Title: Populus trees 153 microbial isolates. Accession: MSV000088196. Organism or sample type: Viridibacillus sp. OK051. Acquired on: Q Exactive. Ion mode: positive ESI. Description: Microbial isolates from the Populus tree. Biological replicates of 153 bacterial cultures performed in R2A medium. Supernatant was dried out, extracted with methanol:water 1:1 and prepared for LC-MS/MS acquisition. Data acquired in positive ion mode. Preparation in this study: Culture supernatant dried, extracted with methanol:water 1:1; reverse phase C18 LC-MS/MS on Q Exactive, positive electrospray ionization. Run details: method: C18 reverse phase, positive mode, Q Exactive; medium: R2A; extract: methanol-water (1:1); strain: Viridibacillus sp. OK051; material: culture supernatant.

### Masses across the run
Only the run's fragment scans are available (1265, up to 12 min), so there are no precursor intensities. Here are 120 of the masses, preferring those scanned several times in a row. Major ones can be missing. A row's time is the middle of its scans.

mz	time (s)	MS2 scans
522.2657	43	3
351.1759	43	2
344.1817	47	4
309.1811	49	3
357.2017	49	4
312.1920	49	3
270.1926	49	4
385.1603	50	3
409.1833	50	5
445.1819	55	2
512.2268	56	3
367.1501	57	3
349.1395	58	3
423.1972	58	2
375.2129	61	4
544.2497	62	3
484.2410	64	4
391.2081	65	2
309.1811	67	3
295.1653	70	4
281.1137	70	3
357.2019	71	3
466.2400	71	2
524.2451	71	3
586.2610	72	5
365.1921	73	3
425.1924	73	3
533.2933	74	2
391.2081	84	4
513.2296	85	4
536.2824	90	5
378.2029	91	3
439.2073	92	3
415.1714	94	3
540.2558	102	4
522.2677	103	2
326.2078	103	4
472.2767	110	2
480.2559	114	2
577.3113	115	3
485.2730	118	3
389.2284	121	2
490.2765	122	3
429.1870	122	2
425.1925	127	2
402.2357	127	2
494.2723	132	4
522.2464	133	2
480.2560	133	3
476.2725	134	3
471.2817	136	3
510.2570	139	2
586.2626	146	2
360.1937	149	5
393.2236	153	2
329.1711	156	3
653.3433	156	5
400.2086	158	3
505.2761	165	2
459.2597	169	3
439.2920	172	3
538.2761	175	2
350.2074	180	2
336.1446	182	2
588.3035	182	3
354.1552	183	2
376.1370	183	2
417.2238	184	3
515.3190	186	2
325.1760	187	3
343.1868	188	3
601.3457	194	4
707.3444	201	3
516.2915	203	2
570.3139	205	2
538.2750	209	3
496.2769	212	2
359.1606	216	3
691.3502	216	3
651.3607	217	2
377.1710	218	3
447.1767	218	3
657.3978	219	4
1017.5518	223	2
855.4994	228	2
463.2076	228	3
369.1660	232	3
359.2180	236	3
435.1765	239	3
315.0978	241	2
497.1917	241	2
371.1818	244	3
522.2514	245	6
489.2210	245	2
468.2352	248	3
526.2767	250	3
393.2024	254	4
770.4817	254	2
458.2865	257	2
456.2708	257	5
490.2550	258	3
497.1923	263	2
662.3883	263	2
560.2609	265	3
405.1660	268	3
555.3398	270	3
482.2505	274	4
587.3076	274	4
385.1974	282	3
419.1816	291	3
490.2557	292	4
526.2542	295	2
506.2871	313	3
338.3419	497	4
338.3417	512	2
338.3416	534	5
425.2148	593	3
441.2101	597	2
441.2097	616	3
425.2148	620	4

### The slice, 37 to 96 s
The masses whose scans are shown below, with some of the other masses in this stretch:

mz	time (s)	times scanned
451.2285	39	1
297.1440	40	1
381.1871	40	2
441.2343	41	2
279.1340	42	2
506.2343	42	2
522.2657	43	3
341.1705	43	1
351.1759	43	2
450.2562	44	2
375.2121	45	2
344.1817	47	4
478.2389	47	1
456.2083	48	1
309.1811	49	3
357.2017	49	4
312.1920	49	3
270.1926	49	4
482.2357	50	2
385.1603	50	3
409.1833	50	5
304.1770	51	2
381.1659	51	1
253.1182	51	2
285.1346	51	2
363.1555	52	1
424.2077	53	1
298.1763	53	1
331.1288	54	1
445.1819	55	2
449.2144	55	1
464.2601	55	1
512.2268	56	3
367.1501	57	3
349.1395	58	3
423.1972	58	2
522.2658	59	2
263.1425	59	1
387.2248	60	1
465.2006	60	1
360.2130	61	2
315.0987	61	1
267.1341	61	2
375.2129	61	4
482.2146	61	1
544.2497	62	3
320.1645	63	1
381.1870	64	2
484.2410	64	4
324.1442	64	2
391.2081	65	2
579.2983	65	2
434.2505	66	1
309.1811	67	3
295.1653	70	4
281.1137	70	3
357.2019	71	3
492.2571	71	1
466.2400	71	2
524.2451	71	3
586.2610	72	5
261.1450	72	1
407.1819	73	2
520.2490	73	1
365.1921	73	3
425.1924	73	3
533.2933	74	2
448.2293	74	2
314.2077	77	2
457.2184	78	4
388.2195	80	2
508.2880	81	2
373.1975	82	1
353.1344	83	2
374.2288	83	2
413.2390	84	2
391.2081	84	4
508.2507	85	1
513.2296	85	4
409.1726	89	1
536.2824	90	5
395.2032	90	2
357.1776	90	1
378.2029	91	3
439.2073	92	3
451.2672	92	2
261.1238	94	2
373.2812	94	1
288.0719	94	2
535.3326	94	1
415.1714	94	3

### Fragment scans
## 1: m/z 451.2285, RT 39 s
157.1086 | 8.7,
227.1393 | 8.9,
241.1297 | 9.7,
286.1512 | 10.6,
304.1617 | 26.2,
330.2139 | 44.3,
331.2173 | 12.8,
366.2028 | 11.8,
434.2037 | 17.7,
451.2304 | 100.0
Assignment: C20H31N6O6+; most likely C20H30N6O6 as [M+H]+. No structure assigned. Estimated probability 0.99.
Candidates for C20H30N6O6 [M+H]+, with the chance of each:
Arg-Glu-Phe, NC(N)=NCCCC(N)C(=O)NC(CCC(=O)O)C(=O)NC(Cc1ccccc1)C(=O)O: 0.49
none of these: 0.51
Annotated peaks:
157.1086 = C6H13N4O+
227.1393 = C11H19N2O3+
241.1297 = C10H17N4O3+
286.1512 = C11H20N5O4+
304.1617 = C11H22N5O5+
330.2139 = C14H28N5O4+
366.2028 = C18H28N3O5+ (loss of C2H3N3O)
434.2037 = C20H28N5O6+ (loss of NH3)
451.2304 = C20H31N6O6+ (precursor)

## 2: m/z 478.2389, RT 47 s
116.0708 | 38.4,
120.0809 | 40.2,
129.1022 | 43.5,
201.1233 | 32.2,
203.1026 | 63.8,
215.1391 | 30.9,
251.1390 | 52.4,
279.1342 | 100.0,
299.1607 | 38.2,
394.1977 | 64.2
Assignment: By mass alone: 116.0708 C5H10NO2+. Formula: undetermined. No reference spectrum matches.

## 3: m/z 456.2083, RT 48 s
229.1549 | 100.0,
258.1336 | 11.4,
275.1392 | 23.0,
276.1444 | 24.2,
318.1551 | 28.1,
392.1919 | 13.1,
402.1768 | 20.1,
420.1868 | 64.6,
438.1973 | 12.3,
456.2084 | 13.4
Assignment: C18H34NO12+; most likely C18H33NO12 as [M+H]+. No structure assigned. This scan alone may not settle the call. Estimated probability 0.91.
Annotated peaks:
258.1336 = C12H20NO5+
276.1444 = C12H22NO6+
318.1551 = C14H24NO7+
392.1919 = C17H30NO9+ (loss of CH2O2 + H2O)
402.1768 = C18H28NO9+ (loss of 3 H2O)
420.1868 = C18H30NO10+ (loss of 2 H2O)
438.1973 = C18H32NO11+ (loss of H2O)
456.2084 = C18H34NO12+ (precursor)

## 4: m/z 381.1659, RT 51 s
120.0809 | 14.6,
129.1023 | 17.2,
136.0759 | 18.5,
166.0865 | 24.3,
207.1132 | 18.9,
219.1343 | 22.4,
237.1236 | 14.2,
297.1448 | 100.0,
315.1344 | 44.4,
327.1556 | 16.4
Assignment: Formula candidates: C18H25N2O7+ 0.88. Top candidate: [M+H]+ of C18H24N2O7. Assuming C18H25N2O7+: peaks explained: 327.1556 C15H23N2O6+, 315.1344 C17H19N2O4+, 297.1448 C14H21N2O5+, 237.1236 C12H17N2O3+, 219.1343 C9H19N2O4+, 207.1132 C11H15N2O2+, 166.0865 C9H12NO2+. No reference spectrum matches.

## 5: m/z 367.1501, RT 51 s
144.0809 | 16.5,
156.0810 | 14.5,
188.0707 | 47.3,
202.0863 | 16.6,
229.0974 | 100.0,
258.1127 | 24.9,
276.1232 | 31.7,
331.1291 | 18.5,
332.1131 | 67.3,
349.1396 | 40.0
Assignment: [M+H]+ of C17H22N2O7; probably 1-beta-D-Glucopyranosyl-L-tryptophan, NC(Cc1cn(C2OC(CO)C(O)C(O)C2O)c2ccccc12)C(=O)O or a near isomer. Estimated probability 0.84.
Annotated peaks:
144.0809 = C10H10N+
156.0810 = C11H10N+
188.0707 = C11H10NO2+
202.0863 = C12H12NO2+
229.0974 = C13H13N2O2+
258.1127 = C15H16NO3+
276.1232 = C15H18NO4+ (loss of C2H5NO3)
331.1291 = C17H19N2O5+ (loss of 2 H2O)
332.1131 = C17H18NO6+ (loss of H2O + NH3)
349.1396 = C17H21N2O6+ (loss of H2O)

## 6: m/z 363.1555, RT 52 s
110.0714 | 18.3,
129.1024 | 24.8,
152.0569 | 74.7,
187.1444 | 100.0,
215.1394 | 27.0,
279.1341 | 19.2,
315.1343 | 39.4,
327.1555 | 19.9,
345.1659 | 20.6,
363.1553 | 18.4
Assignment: Best ion formula, uncertain: C18H23N2O6+. Another ion of the same compound would help confirm this.

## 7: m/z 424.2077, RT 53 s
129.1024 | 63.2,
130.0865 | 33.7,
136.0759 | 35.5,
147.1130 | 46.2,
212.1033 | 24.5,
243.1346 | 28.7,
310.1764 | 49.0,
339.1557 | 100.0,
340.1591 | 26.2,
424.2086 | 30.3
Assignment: C20H30N3O7+; most likely C20H29N3O7 as [M+H]+. No structure assigned. Estimated probability 0.97. Class: Carboxylic acids and derivatives.
Annotated peaks:
130.0865 = C6H12NO2+
147.1130 = C6H15N2O2+
212.1033 = C9H14N3O3+
243.1346 = C11H19N2O4+
310.1764 = C15H24N3O4+
339.1557 = C16H23N2O6+ (loss of C4H7NO)
424.2086 = C20H30N3O7+ (precursor)

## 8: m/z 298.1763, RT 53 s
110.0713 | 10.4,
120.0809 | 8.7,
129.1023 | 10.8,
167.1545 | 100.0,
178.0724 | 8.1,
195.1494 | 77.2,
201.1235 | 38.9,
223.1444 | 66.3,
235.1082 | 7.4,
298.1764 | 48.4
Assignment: Best ion formula, uncertain: C14H24N3O4+. Estimated probability 0.52.
Annotated peaks:
110.0713 = C5H8N3+
167.1545 = C10H19N2+
195.1494 = C11H19N2O+
201.1235 = C9H17N2O3+ (loss of C5H7NO)
223.1444 = C12H19N2O2+ (loss of C2H5NO2)
235.1082 = C12H15N2O3+
298.1764 = C14H24N3O4+ (precursor)

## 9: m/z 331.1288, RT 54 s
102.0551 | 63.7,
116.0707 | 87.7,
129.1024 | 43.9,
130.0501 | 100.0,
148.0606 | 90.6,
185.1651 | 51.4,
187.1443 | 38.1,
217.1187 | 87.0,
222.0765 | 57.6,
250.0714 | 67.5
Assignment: Best ion formula, uncertain: C17H19N2O5+. Another ion of the same compound would help confirm this. Estimated probability 0.87.
Annotated peaks:
102.0551 = C4H8NO2+
116.0707 = C5H10NO2+
130.0501 = C5H8NO3+
148.0606 = C5H10NO4+
222.0765 = C11H12NO4+
250.0714 = C12H12NO5+ (loss of C5H7N)

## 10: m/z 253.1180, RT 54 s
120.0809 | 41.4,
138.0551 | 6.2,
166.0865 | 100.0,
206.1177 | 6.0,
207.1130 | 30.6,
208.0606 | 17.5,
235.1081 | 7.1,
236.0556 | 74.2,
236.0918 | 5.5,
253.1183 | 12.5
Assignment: The ion is C12H17N2O4+. Estimated probability 1.00. Class: Carboxylic acids and derivatives.
Annotated peaks:
138.0551 = C7H8NO2+
166.0865 = C9H12NO2+ (loss of C3H5NO2)
207.1130 = C11H15N2O2+ (loss of CH2O2)
208.0606 = C10H10NO4+ (loss of C2H7N)
235.1081 = C12H15N2O3+ (loss of H2O)
236.0918 = C12H14NO4+ (loss of NH3)
253.1183 = C12H17N2O4+ (precursor)

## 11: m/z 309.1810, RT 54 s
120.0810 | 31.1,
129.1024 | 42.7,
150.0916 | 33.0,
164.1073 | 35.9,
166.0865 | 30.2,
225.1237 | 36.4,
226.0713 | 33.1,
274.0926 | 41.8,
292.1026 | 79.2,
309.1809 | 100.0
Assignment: C16H25N2O4+; most likely C16H24N2O4 as [M+H]+. No structure assigned. This scan alone may not settle the call. Estimated probability 0.72.
Annotated peaks:
150.0916 = C9H12NO+
164.1073 = C10H14NO+
166.0865 = C9H12NO2+
225.1237 = C11H17N2O3+ (loss of C5H8O)
309.1809 = C16H25N2O4+ (precursor)

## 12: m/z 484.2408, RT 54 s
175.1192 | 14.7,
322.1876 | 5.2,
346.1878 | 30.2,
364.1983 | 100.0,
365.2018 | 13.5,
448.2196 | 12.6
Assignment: Best ion formula, uncertain: C21H34N5O8+. This scan alone may not settle the call. Estimated probability 0.67.
Annotated peaks:
175.1192 = C6H15N4O2+
322.1876 = C15H24N5O3+
448.2196 = C21H30N5O6+ (loss of 2 H2O)

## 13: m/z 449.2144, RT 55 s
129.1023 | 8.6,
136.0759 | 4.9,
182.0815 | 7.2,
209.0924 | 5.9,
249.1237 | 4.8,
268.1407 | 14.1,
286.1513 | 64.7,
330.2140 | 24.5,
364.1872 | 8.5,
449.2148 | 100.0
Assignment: C20H29N6O6+; most likely C20H28N6O6 as [M+H]+. No structure assigned. Estimated probability 0.84.
Annotated peaks:
182.0815 = C9H12NO3+
209.0924 = C10H13N2O3+
249.1237 = C13H17N2O3+
268.1407 = C11H18N5O3+
286.1513 = C11H20N5O4+
364.1872 = C18H26N3O5+ (loss of C2H3N3O)
449.2148 = C20H29N6O6+ (precursor)

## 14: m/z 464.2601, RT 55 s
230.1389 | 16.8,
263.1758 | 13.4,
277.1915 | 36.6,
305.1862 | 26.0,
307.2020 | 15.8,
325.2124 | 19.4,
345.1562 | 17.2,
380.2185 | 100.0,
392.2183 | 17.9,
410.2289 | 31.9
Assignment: Neutral losses: 3 H2O to 410.2289. Formula: undetermined. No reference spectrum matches.

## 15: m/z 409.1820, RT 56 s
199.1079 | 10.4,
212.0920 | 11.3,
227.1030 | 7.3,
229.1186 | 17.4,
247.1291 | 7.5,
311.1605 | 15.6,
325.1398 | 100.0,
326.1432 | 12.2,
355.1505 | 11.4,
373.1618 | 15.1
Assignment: C16H29N2O10+; most likely C16H28N2O10 as [M+H]+. No structure assigned. Estimated probability 0.76.
Annotated peaks:
199.1079 = C9H15N2O3+
212.0920 = C10H14NO4+
227.1030 = C10H15N2O4+
229.1186 = C10H17N2O4+
247.1291 = C10H19N2O5+
311.1605 = C15H23N2O5+
325.1398 = C15H21N2O6+
355.1505 = C16H23N2O7+ (loss of 3 H2O)
373.1618 = C16H25N2O8+ (loss of 2 H2O)

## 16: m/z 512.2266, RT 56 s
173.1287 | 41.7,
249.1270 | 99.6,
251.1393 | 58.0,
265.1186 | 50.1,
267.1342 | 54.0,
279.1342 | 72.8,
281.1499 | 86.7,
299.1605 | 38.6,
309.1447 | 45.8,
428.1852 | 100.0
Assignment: By mass alone: 173.1287 C8H17N2O2+. Formula: undetermined. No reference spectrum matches.

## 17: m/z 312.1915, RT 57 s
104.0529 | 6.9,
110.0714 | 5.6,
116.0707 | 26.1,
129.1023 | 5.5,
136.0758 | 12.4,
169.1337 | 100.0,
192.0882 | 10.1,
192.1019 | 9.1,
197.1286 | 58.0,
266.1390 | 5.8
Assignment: [M+H]+ of C15H25N3O4; a weak lead is Pro-Val-Pro, CC(C)C(NC(=O)C1CCCN1)C(=O)N1CCCC1C(=O)O or something close to it. Estimated probability 0.51. Class: Carboxylic acids and derivatives.
Candidates for C15H25N3O4 [M+H]+, with the chance of each:
Pro-Val-Pro, CC(C)C(NC(=O)C1CCCN1)C(=O)N1CCCC1C(=O)O: 0.41
Val-pro-pro, CC(C)C(N)C(=O)N1CCCC1C(=O)N1CCCC1C(=O)O: 0.11
none of these: 0.48
Annotated peaks:
110.0714 = C5H8N3+
116.0707 = C5H10NO2+
169.1337 = C9H17N2O+
192.1019 = C11H14NO2+
197.1286 = C10H17N2O2+
266.1390 = C14H20NO4+ (loss of CH6N2)

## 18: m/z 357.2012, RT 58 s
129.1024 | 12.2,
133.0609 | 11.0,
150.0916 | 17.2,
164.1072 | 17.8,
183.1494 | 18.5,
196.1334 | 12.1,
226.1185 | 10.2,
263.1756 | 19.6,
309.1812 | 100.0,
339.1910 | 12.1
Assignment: C17H29N2O6+; most likely C17H28N2O6 as [M+H]+. No structure assigned. Estimated probability 0.84.
Annotated peaks:
133.0609 = C4H9N2O3+
150.0916 = C9H12NO+
164.1072 = C10H14NO+
183.1494 = C10H19N2O+
196.1334 = C11H18NO2+
263.1756 = C15H23N2O2+ (loss of C2H6O4)
309.1812 = C16H25N2O4+ (loss of CH4O2)
339.1910 = C17H27N2O5+ (loss of H2O)

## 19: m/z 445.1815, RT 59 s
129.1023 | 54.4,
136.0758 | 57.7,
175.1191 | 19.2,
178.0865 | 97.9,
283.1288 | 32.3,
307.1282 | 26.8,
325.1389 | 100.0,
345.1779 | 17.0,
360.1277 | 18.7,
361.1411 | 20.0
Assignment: C19H29N2O10+; most likely C19H28N2O10 as [M+H]+. No structure assigned. Estimated probability 0.84.
Annotated peaks:
178.0865 = C10H12NO2+
283.1288 = C13H19N2O5+
307.1282 = C15H19N2O5+
325.1389 = C15H21N2O6+
345.1779 = C16H27NO7+•
361.1411 = C18H21N2O6+

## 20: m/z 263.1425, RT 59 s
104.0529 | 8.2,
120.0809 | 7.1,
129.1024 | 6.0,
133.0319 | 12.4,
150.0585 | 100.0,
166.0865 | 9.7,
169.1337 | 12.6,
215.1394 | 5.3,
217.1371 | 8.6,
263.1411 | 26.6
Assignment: [M+H]+ of C11H22N2O3S; a weak lead is H-Ile-Met-OH, CCC(C)C(N)C(=O)NC(CCSC)C(=O)O or something close to it. Estimated probability 0.58. Class: Carboxylic acids and derivatives.
Annotated peaks:
104.0529 = C4H10NS+
133.0319 = C5H9O2S+
150.0585 = C5H12NO2S+
166.0865 = C9H12NO2+
169.1337 = C9H17N2O+ (loss of C2H6O2S)
215.1394 = C10H19N2O3+ (loss of CH4S)
217.1371 = C10H21N2OS+ (loss of CH2O2)
263.1411 = C11H23N2O3S+ (precursor)

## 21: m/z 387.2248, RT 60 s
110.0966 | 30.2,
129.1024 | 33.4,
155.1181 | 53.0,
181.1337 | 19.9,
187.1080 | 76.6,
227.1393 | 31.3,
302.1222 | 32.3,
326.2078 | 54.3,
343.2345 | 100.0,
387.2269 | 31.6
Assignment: C17H31N4O6+; most likely C17H30N4O6 as [M+H]+. No structure assigned. Estimated probability 0.86.
Annotated peaks:
110.0966 = C7H12N+
155.1181 = C8H15N2O+
181.1337 = C10H17N2O+
187.1080 = C8H15N2O3+
227.1393 = C11H19N2O3+
302.1222 = C11H18N4O6+•
326.2078 = C16H28N3O4+ (loss of CH3NO2)
343.2345 = C16H31N4O4+ (loss of CO2)
387.2269 = C17H31N4O6+ (precursor)

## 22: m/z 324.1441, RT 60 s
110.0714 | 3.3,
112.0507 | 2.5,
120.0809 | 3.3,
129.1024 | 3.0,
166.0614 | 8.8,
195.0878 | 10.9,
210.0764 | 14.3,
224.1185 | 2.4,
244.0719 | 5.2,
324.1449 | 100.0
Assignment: Best ion formula, uncertain: C16H22NO6+. The call may need more than this one scan.

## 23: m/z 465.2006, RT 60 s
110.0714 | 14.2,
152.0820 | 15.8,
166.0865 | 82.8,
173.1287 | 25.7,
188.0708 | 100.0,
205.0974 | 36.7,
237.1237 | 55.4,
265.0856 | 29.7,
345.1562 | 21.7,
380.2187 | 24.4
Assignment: By mass alone: 173.1287 C8H17N2O2+, 152.0820 C7H10N3O+, 110.0714 C5H8N3+. Formula: undetermined. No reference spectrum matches.

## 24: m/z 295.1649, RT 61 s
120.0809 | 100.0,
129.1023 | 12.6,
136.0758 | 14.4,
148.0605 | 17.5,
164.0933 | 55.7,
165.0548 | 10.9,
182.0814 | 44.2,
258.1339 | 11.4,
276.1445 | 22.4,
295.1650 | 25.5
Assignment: [M+H]+ of C15H22N2O4; a weak lead is H-Tyr-Leu-OH, CC(C)CC(NC(=O)C(N)Cc1ccc(O)cc1)C(=O)O or something close to it. Estimated probability 0.55.
Annotated peaks:
148.0605 = C5H10NO4+
165.0548 = C9H9O3+
182.0814 = C9H12NO3+
295.1650 = C15H23N2O4+ (precursor)

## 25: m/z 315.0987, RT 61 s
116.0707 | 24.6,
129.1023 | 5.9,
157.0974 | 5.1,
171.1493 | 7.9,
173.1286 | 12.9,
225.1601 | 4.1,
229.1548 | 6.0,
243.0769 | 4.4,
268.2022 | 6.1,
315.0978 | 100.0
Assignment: By mass alone: 157.0974 C7H13N2O2+, 116.0707 C5H10NO2+. Formula: undetermined. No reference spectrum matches.

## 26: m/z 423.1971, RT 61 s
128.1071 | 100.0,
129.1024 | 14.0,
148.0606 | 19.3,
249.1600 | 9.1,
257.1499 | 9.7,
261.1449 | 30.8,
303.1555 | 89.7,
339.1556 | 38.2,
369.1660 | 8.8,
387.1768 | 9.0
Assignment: [M+H]+ of C17H30N2O10; a weak lead is N-Fructosyl isoleucylglutamate, CCC(C)C(NCC1(O)OCC(O)C(O)C1O)C(=O)NC(CCC(=O)O)C(=O)O or something close to it. Estimated probability 0.51.
Annotated peaks:
128.1071 = C7H14NO+
148.0606 = C5H10NO4+
249.1600 = C14H21N2O2+
257.1499 = C12H21N2O4+
261.1449 = C11H21N2O5+
303.1555 = C13H23N2O6+
339.1556 = C16H23N2O6+
369.1660 = C17H25N2O7+ (loss of 3 H2O)
387.1768 = C17H27N2O8+ (loss of 2 H2O)

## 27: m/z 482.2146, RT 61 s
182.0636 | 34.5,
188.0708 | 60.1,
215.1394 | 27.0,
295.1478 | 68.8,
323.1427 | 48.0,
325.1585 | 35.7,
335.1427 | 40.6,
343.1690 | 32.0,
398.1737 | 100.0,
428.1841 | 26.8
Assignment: Neutral losses: 3 H2O to 428.1841. Formula candidates: C23H36N3O4S2+ 0.09. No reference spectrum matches.

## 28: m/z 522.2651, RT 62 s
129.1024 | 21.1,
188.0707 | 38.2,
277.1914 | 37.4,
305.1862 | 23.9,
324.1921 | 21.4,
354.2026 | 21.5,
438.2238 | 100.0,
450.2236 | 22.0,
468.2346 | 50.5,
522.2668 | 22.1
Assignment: Neutral losses: 3 H2O to 468.2346. Formula: undetermined. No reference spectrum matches.

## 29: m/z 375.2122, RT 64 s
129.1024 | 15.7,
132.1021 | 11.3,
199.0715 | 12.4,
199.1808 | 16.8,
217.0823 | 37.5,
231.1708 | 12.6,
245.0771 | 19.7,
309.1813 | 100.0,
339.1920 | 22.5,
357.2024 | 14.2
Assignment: C17H31N2O7+; most likely C17H30N2O7 as [M+H]+. No structure assigned. Estimated probability 0.77.
Annotated peaks:
132.1021 = C6H14NO2+
199.0715 = C8H11N2O4+
199.1808 = C11H23N2O+
217.0823 = C8H13N2O5+
231.1708 = C11H23N2O3+
245.0771 = C9H13N2O6+
309.1813 = C16H25N2O4+
339.1920 = C17H27N2O5+ (loss of 2 H2O)
357.2024 = C17H29N2O6+ (loss of H2O)

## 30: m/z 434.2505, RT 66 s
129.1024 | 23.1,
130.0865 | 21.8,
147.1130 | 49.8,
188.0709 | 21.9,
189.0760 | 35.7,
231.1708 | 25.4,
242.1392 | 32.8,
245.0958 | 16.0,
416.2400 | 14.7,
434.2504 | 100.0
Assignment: C19H36N3O8+; most likely C19H35N3O8 as [M+H]+. No structure assigned. Estimated probability 0.87.
Annotated peaks:
130.0865 = C6H12NO2+
147.1130 = C6H15N2O2+
188.0709 = C11H10NO2+
189.0760 = C8H13O5+
231.1708 = C11H23N2O3+
242.1392 = C12H20NO4+
416.2400 = C19H34N3O7+ (loss of H2O)
434.2504 = C19H36N3O8+ (precursor)

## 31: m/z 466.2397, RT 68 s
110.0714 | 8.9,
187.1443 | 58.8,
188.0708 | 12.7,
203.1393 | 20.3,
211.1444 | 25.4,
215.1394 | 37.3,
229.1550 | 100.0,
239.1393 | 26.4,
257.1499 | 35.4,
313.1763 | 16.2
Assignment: Best ion formula, uncertain: C19H36N3O10+. Estimated probability 0.64.
Annotated peaks:
110.0714 = C5H8N3+
187.1443 = C9H19N2O2+
188.0708 = C11H10NO2+
203.1393 = C9H19N2O3+
211.1444 = C11H19N2O2+
215.1394 = C10H19N2O3+
229.1550 = C11H21N2O3+
239.1393 = C12H19N2O3+
257.1499 = C12H21N2O4+
313.1763 = C15H25N2O5+

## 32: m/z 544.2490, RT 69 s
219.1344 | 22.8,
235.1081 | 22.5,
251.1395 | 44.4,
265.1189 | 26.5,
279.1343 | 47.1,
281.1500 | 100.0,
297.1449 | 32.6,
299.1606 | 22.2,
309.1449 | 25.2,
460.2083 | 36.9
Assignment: Best ion formula, uncertain: C24H38N3O11+. Estimated probability 0.55.
Annotated peaks:
219.1344 = C9H19N2O4+
235.1081 = C12H15N2O3+
251.1395 = C13H19N2O3+
265.1189 = C13H17N2O4+
279.1343 = C14H19N2O4+
281.1500 = C14H21N2O4+
297.1449 = C14H21N2O5+
299.1606 = C14H23N2O5+
309.1449 = C15H21N2O5+
460.2083 = C23H30N3O7+

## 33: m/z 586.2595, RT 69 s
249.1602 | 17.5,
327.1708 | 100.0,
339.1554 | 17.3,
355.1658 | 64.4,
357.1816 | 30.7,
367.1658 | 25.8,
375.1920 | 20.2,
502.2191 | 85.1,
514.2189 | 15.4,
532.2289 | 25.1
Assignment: Neutral losses: 3 H2O to 532.2289. Formula: undetermined. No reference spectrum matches.

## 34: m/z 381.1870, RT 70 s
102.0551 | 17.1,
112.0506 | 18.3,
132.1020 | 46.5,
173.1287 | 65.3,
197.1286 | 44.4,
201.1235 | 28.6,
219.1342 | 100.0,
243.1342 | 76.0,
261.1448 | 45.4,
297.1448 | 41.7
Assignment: C15H29N2O9+; most likely C15H28N2O9 as [M+H]+. No structure assigned. Estimated probability 0.90. Class: Carboxylic acids and derivatives.
Annotated peaks:
102.0551 = C4H8NO2+
132.1020 = C6H14NO2+
173.1287 = C8H17N2O2+
197.1286 = C10H17N2O2+
201.1235 = C9H17N2O3+
219.1342 = C9H19N2O4+
243.1342 = C11H19N2O4+
261.1448 = C11H21N2O5+
297.1448 = C14H21N2O5+

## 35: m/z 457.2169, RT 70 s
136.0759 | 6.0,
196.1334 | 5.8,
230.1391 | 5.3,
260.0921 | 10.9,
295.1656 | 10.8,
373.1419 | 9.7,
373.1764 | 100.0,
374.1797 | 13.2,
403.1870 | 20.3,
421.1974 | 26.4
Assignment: C21H33N2O9+; most likely C21H32N2O9 as [M+H]+. No structure assigned. Estimated probability 0.87.
Annotated peaks:
196.1334 = C11H18NO2+
230.1391 = C11H20NO4+
295.1656 = C15H23N2O4+
373.1764 = C20H25N2O5+
403.1870 = C21H27N2O6+ (loss of 3 H2O)
421.1974 = C21H29N2O7+ (loss of 2 H2O)

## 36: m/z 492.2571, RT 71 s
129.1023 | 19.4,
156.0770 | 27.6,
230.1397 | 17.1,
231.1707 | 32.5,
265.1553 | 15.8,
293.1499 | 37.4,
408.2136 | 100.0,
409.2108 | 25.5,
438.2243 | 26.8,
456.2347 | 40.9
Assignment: C21H38N3O10+; most likely C21H37N3O10 as [M+H]+. No structure assigned. Estimated probability 0.92. Class: Carboxylic acids and derivatives.
Annotated peaks:
156.0770 = C6H10N3O2+
230.1397 = C11H20NO4+
231.1707 = C11H23N2O3+
265.1553 = C14H21N2O3+
408.2136 = C20H30N3O6+
438.2243 = C21H32N3O7+ (loss of 3 H2O)
456.2347 = C21H34N3O8+ (loss of 2 H2O)

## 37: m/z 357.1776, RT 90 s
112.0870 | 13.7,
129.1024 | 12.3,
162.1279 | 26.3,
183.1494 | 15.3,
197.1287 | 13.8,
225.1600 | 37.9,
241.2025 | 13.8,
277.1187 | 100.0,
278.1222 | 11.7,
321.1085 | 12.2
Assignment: By mass alone: 162.1279 C11H16N+, 112.0870 C5H10N3+. Formula candidates: C15H25N4O6+ 0.15. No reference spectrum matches.

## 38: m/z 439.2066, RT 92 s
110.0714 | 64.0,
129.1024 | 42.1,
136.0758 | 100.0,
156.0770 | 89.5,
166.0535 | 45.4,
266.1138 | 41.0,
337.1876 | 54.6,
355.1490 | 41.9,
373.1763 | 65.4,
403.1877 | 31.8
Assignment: By mass alone: 156.0770 C6H10N3O2+, 110.0714 C5H8N3+. Often a marker: 110.0714 (histidine immonium); isomers are possible. Formula: undetermined. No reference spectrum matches.

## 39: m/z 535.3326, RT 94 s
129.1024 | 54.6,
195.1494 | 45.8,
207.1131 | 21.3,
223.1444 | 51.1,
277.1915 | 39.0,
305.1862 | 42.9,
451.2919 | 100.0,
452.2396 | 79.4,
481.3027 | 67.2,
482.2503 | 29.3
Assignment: Neutral losses: 3 H2O to 481.3027. Formula: undetermined. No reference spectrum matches.

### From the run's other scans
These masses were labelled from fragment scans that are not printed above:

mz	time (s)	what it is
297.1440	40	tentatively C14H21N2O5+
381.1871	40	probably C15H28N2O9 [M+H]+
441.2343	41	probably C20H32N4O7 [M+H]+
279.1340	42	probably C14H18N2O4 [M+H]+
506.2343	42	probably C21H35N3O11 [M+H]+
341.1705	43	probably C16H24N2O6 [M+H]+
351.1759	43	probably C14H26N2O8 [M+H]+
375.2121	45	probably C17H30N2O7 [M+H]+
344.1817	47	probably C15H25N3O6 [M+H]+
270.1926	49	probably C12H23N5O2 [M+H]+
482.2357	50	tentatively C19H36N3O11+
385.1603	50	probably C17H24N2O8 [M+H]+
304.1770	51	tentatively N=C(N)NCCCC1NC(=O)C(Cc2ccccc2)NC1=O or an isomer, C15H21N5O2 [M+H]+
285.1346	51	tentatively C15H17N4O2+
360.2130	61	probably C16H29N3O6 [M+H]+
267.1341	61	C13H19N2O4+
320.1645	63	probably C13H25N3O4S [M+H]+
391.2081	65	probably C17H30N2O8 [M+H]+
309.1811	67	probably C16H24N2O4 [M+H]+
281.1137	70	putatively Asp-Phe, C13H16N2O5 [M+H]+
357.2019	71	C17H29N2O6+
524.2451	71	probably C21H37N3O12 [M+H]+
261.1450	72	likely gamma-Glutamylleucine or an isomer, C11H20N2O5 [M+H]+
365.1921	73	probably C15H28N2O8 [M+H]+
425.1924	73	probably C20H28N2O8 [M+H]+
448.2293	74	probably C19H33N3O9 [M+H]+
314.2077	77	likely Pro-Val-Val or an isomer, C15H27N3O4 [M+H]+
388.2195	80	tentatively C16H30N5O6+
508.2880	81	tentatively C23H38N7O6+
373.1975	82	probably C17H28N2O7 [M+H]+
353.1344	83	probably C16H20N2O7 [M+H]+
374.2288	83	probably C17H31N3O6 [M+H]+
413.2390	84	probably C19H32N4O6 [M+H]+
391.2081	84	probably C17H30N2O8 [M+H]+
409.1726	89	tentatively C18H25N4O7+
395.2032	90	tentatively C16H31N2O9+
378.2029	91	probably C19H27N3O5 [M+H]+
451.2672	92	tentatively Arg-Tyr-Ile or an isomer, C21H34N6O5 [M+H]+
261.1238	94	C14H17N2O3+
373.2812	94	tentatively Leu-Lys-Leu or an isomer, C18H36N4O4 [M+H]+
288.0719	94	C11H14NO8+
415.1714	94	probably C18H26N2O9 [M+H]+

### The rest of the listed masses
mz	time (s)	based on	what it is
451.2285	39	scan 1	probably C20H30N6O6 [M+H]+
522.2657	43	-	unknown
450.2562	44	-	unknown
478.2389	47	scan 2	unknown
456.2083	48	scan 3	probably C18H33NO12 [M+H]+
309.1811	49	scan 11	probably C16H24N2O4 [M+H]+
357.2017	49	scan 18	probably C17H28N2O6 [M+H]+
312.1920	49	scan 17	tentatively Pro-Val-Pro or an isomer, C15H25N3O4 [M+H]+
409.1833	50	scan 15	probably C16H28N2O10 [M+H]+
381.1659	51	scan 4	unknown
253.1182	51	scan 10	C12H17N2O4+
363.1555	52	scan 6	tentatively C18H23N2O6+
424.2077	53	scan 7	probably C20H29N3O7 [M+H]+
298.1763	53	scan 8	tentatively C14H24N3O4+
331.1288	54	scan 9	tentatively C17H19N2O5+
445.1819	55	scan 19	probably C19H28N2O10 [M+H]+
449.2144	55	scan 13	probably C20H28N6O6 [M+H]+
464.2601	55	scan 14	unknown
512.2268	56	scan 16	unknown
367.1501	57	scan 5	likely 1-beta-D-Glucopyranosyl-L-tryptophan or an isomer, C17H22N2O7 [M+H]+
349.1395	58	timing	probably [M+H-H2O]+ of the molecule that gives 367.1501 (likely 1-beta-D-Glucopyranosyl-L-tryptophan or an isomer)
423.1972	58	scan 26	tentatively N-Fructosyl isoleucylglutamate or an isomer, C17H30N2O10 [M+H]+
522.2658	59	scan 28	unknown
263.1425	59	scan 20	tentatively H-Ile-Met-OH or an isomer, C11H22N2O3S [M+H]+
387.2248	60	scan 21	probably C17H30N4O6 [M+H]+
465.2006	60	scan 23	unknown
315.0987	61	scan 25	unknown
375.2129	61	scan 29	probably C17H30N2O7 [M+H]+
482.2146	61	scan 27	unknown
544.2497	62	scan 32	tentatively C24H38N3O11+
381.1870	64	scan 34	probably C15H28N2O9 [M+H]+
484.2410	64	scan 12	tentatively C21H34N5O8+
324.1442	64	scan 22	tentatively C16H22NO6+
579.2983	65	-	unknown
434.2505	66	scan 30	probably C19H35N3O8 [M+H]+
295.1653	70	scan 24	tentatively H-Tyr-Leu-OH or an isomer, C15H22N2O4 [M+H]+
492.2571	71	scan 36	probably C21H37N3O10 [M+H]+
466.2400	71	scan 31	tentatively C19H36N3O10+
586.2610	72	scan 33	unknown
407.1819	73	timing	probably [M+H-H2O]+ of the molecule that gives 425.1924 (C20H28N2O8)
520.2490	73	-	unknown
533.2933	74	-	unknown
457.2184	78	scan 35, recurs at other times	probably C21H32N2O9 [M+H]+ (perhaps background, or a peak's tail)
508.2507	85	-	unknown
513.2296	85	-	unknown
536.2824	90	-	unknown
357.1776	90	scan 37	unknown
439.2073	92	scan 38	unknown
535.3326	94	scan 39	unknown

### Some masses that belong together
- At 57 s, 2 masses probably come from one molecule, likely 1-beta-D-Glucopyranosyl-L-tryptophan or an isomer (C17H22N2O7): 367.1501 [M+H]+ and 349.1395 [M+H-H2O]+.
- At 73 s, 2 masses probably come from one molecule, C20H28N2O8: 425.1924 [M+H]+ and 407.1819 [M+H-H2O]+.